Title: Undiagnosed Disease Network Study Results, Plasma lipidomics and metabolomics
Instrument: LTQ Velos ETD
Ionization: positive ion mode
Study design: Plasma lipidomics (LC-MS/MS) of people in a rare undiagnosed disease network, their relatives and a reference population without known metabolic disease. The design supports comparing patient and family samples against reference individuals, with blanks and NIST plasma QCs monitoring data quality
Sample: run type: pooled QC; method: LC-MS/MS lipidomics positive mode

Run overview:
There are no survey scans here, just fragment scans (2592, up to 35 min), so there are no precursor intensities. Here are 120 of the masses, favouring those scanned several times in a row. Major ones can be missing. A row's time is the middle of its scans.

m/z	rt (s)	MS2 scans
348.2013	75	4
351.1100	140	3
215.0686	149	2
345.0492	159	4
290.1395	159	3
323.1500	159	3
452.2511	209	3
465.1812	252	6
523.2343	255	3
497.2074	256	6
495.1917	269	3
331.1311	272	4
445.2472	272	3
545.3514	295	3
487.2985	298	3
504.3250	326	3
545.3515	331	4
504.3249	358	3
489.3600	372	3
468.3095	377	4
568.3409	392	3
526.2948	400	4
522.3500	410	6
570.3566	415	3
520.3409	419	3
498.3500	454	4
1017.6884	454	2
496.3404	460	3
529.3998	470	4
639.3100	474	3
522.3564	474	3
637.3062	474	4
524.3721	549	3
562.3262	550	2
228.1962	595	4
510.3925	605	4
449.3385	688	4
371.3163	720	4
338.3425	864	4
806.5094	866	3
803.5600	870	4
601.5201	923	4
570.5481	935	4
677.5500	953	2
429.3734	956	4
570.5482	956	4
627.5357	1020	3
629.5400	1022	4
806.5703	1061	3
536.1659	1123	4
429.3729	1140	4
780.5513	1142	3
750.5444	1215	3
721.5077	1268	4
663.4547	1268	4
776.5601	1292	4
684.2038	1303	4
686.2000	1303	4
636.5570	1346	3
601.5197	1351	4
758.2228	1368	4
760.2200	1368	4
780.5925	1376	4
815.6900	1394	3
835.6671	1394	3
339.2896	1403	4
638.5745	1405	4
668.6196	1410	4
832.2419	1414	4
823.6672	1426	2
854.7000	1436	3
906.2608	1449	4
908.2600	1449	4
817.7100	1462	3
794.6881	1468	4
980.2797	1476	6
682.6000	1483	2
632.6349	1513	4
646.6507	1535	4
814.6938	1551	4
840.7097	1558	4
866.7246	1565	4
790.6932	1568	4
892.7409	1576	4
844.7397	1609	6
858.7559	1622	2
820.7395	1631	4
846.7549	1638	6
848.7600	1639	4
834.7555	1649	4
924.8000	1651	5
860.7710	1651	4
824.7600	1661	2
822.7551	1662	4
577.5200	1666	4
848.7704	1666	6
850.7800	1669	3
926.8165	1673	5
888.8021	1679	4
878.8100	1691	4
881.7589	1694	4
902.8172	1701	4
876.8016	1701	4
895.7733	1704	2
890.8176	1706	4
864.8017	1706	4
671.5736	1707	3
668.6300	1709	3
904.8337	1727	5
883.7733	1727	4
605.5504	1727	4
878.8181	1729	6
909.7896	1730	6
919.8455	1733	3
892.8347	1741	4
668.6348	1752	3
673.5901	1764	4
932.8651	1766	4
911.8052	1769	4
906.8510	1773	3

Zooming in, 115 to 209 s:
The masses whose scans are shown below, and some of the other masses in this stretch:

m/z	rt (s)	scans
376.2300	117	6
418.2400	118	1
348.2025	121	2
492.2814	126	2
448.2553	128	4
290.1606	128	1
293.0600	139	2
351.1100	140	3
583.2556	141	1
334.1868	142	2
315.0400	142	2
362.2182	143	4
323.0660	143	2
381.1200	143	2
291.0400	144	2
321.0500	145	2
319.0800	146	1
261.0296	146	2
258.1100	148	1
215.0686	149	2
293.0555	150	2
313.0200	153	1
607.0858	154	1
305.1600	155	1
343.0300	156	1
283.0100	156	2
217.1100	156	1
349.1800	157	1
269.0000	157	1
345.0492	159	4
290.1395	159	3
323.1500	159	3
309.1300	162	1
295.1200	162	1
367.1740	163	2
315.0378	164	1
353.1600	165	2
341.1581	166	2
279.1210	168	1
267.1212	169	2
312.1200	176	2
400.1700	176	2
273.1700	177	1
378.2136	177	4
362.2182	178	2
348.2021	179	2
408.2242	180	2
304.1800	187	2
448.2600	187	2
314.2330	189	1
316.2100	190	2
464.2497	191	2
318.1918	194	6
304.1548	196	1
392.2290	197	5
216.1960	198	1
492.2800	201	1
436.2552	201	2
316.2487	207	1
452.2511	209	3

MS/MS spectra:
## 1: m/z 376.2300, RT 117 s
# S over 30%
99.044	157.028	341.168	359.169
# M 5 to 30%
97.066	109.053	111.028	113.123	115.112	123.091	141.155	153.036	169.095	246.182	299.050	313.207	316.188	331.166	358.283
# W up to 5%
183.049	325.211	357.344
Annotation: Small ions: 115.112 C7H15O+, 99.044 C5H7O2+.

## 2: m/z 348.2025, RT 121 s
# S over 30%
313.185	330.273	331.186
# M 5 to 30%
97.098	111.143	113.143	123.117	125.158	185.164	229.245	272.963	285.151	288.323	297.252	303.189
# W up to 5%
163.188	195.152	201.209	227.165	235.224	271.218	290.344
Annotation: Ion formula probably C16H30NO7+. This scan alone may not settle the call. Some main peaks are unassigned, so the spectrum may be mixed.

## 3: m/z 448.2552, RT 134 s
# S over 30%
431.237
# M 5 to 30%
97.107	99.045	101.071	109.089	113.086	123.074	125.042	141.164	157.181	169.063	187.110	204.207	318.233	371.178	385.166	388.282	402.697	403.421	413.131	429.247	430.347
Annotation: Small ions: 141.164 C10H21+, 101.071 C4H9N2O+.

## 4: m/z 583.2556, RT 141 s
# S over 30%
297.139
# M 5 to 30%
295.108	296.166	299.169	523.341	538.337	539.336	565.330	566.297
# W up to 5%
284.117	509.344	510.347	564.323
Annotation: Ion formula probably C33H35N4O6+. This scan alone may not settle the call.
Peak formulas, by exact mass: 297.139: C21H17N2+ | 296.166: C19H22NO2+ | 295.108: C17H15N2O3+

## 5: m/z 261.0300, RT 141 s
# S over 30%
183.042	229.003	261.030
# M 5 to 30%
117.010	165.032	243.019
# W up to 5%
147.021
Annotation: Likely metal adduct ion.

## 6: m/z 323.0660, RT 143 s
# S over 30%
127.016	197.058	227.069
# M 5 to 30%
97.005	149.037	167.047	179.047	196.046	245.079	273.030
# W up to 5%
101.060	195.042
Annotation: Ion formula probably C8H21O9P2+.
Peak formulas, by exact mass: 273.030: C7H15O7P2+ | 227.069: C7H16O6P+ loss of CH5O3P | 197.058: C6H14O5P+ | 179.047: C6H12O4P+ | 167.047: C5H12O4P+ | 149.037: C5H10O3P+ | 127.016: C2H8O4P+ | 101.060: C5H9O2+ | 97.005: CH6O3P+

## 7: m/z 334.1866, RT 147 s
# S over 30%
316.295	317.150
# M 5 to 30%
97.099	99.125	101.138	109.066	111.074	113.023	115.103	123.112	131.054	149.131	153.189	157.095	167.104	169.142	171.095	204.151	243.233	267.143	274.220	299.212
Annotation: Composition C15H28NO7+; not identified further. This scan alone may not settle the call. Some main peaks are unassigned, so the spectrum may be mixed.

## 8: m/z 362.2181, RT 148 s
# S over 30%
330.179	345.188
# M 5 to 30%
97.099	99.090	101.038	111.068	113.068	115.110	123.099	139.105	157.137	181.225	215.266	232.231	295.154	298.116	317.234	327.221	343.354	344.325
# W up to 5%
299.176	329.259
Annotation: Composition C17H32NO7+; not identified further. This scan alone may not settle the call.

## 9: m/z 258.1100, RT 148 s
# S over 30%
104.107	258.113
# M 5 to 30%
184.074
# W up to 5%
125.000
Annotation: Ranked ion formulas (unconfirmed): C8H21NO6P+, score 0.53. Assuming C8H21NO6P+: peaks explained: 184.074 C5H15NO4P+, 104.107 C5H14NO+.

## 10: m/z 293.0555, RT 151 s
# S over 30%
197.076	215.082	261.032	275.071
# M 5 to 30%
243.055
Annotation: Likely inorganic or metal-containing ion. This scan alone may not settle the call.

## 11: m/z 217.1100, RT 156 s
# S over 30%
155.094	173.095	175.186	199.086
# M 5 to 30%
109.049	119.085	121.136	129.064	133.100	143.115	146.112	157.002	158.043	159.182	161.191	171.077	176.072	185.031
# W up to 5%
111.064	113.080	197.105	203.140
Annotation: Unassigned.

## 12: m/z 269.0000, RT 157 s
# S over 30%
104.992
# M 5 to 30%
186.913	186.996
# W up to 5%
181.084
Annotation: Ion formula probably C10H7Cl2N4O+. This scan alone may not settle the call. Some main peaks are unassigned, so the spectrum may be mixed.

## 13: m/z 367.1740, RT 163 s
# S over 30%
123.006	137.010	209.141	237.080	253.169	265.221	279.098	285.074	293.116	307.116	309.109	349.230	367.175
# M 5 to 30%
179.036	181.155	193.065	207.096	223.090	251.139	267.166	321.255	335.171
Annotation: Ion formula probably C17H28NaO7+. This scan alone may not settle the call. Some main peaks are unassigned, so the spectrum may be mixed.

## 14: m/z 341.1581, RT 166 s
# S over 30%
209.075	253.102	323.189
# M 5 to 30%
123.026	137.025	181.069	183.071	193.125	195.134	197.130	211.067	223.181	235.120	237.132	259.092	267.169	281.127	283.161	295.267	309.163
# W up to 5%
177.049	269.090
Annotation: Ion formula probably C15H26NaO7+. This scan alone may not settle the call. Some main peaks are unassigned, so the spectrum may be mixed.

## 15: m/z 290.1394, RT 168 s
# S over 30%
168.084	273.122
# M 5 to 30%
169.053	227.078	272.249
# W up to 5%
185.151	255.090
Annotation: Composition C16H20NO4+; not identified further. This scan alone may not settle the call. Some main peaks are unassigned, so the spectrum may be mixed.

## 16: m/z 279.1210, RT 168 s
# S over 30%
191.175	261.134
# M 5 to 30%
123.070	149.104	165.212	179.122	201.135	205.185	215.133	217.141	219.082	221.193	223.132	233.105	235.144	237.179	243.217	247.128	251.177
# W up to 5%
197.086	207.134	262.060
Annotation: Ion formula probably C13H20NaO5+. This scan alone may not settle the call. Some main peaks are unassigned, so the spectrum may be mixed.

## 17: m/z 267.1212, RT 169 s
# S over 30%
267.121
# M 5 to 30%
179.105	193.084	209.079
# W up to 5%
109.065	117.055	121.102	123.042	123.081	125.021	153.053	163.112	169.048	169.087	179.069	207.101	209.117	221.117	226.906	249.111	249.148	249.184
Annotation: Likely formula C12H20O5 ([M+Na]+, ion C12H20NaO5+).
Peak formulas, by exact mass: 267.121: C12H20NaO5+ precursor | 249.111: C12H18NaO4+ loss of H2O | 209.117: C12H17O3+ | 209.079: C9H14NaO4+ loss of C3H6O | 193.084: C9H14NaO3+ loss of C3H6O2 | 179.105: C9H16NaO2+ loss of C3H4O3 | 179.069: C8H12NaO3+ loss of C4H8O2 | 169.087: C9H13O3+ loss of C3H7NaO2 | 169.048: C6H10NaO4+ loss of C6H10O | 163.112: C11H15O+ | 153.053: C6H10NaO3+ | 125.021: C4H6NaO3+ | 123.081: C8H11O+ | 123.042: C5H8NaO2+ | 121.102: C9H13+ | 117.055: C5H9O3+ | 109.065: C7H9O+

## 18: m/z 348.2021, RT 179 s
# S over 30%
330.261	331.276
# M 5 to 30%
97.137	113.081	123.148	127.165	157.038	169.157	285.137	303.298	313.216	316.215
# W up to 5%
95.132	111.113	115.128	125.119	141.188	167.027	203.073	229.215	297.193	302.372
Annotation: Ion formula probably C16H30NO7+. This scan alone may not settle the call. Some main peaks are unassigned, so the spectrum may be mixed.

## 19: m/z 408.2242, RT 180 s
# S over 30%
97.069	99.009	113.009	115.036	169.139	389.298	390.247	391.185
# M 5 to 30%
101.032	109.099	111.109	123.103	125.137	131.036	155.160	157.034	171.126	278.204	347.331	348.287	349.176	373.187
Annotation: Precursor loses H2O + NH3 to 373.187.

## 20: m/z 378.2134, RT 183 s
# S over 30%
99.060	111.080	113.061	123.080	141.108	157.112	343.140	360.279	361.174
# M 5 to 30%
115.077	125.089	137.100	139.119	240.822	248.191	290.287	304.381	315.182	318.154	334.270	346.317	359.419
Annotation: Ion formula probably C17H32NO8+. This scan alone may not settle the call. Some main peaks are unassigned, so the spectrum may be mixed.

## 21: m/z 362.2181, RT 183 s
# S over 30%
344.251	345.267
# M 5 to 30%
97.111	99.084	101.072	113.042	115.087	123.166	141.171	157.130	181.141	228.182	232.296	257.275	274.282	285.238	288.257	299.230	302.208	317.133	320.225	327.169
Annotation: Composition C17H32NO7+; not identified further. This scan alone may not settle the call. Some main peaks are unassigned, so the spectrum may be mixed.

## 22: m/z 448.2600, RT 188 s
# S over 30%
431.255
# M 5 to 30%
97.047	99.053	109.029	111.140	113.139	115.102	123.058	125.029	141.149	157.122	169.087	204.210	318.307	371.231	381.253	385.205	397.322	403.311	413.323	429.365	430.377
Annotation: Small ions: 169.087 C9H13O3+, 109.029 C6H5O2+.

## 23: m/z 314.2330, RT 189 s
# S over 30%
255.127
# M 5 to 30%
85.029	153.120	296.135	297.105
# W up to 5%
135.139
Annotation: Composition C17H32NO4+; not identified further. This scan alone may not settle the call. Some main peaks are unassigned, so the spectrum may be mixed.

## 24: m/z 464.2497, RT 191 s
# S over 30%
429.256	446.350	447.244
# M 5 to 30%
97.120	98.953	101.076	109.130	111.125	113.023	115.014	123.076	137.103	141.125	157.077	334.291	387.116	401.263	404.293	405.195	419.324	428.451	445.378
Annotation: Small ions: 157.077 C10H9N2+.

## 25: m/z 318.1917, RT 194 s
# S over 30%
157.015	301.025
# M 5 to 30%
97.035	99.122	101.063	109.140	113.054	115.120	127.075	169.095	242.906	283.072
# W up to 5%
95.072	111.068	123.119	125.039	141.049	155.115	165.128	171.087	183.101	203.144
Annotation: Composition C15H28NO6+; not identified further. This scan alone may not settle the call. Some main peaks are unassigned, so the spectrum may be mixed.

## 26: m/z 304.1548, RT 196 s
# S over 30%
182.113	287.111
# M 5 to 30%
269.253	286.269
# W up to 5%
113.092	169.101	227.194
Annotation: Ion formula probably C17H22NO4+. Some main peaks are unassigned, so the spectrum may be mixed.

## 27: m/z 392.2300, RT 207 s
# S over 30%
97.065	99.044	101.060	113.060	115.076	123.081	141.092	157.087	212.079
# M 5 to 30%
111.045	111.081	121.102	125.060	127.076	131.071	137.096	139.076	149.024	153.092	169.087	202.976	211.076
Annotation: Ion formula probably C18H34NO8+.
Peak formulas, by exact mass: 211.076: C14H11O2+ | 169.087: C9H13O3+ | 157.087: C8H13O3+ | 153.092: C9H13O2+ | 149.024: C8H5O3+ | 141.092: C8H13O2+ | 139.076: C8H11O2+ | 137.096: C9H13O+ | 131.071: C6H11O3+ | 127.076: C7H11O2+ | 125.060: C7H9O2+ | 123.081: C8H11O+ | 121.102: C9H13+ | 115.076: C6H11O2+ | 113.060: C6H9O2+ | 111.081: C7H11O+ | 111.045: C6H7O2+ | 101.060: C5H9O2+ | 99.044: C5H7O2+ | 97.065: C6H9O+

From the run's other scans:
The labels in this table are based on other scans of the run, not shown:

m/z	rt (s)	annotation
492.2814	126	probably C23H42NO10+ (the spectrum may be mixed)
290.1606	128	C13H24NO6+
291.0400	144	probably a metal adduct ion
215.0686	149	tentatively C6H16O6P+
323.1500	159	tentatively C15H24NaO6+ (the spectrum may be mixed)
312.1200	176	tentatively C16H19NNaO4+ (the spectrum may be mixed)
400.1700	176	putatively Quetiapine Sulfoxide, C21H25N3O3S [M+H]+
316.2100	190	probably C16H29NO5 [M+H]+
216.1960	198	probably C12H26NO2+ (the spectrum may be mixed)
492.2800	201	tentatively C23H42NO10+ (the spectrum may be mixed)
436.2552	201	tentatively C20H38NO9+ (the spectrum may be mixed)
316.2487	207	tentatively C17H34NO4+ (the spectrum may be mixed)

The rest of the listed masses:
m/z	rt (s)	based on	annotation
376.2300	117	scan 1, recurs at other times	unknown (perhaps background, or a peak's tail)
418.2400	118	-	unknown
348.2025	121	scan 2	tentatively C16H30NO7+ (the spectrum may be mixed)
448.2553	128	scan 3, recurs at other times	unknown (perhaps background, or a peak's tail)
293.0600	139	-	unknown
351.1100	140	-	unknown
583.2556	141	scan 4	tentatively C33H35N4O6+
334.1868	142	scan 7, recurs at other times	probably C15H28NO7+ (the spectrum may be mixed) (perhaps background, or a peak's tail)
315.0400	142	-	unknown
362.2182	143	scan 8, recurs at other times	probably C17H32NO7+ (perhaps background, or a peak's tail)
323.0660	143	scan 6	tentatively C8H21O9P2+
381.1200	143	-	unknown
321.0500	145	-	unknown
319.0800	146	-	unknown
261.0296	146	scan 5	probably a metal adduct ion
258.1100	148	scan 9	unknown
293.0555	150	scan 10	probably an inorganic or metal-containing ion
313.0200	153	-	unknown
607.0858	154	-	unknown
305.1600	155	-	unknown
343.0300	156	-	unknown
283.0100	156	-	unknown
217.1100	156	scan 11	unknown
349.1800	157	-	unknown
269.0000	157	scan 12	tentatively C10H7Cl2N4O+ (the spectrum may be mixed)
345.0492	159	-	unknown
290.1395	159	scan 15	probably C16H20NO4+ (the spectrum may be mixed)
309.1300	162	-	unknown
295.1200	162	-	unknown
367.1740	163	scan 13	tentatively C17H28NaO7+ (the spectrum may be mixed)
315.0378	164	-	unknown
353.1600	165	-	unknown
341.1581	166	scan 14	tentatively C15H26NaO7+ (the spectrum may be mixed)
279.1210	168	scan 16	tentatively C13H20NaO5+ (the spectrum may be mixed)
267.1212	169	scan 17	probably C12H20O5 [M+Na]+
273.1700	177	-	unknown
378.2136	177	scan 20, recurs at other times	tentatively C17H32NO8+ (the spectrum may be mixed) (perhaps background, or a peak's tail)
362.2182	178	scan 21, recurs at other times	probably C17H32NO7+ (the spectrum may be mixed) (perhaps background, or a peak's tail)
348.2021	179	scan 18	tentatively C16H30NO7+ (the spectrum may be mixed)
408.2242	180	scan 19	unknown
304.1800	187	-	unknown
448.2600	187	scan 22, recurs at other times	unknown (perhaps background, or a peak's tail)
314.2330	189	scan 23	probably C17H32NO4+ (the spectrum may be mixed)
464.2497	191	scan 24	unknown
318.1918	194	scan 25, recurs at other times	probably C15H28NO6+ (the spectrum may be mixed) (perhaps background, or a peak's tail)
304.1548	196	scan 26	tentatively C17H22NO4+ (the spectrum may be mixed)
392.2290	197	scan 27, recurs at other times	tentatively C18H34NO8+ (perhaps background, or a peak's tail)
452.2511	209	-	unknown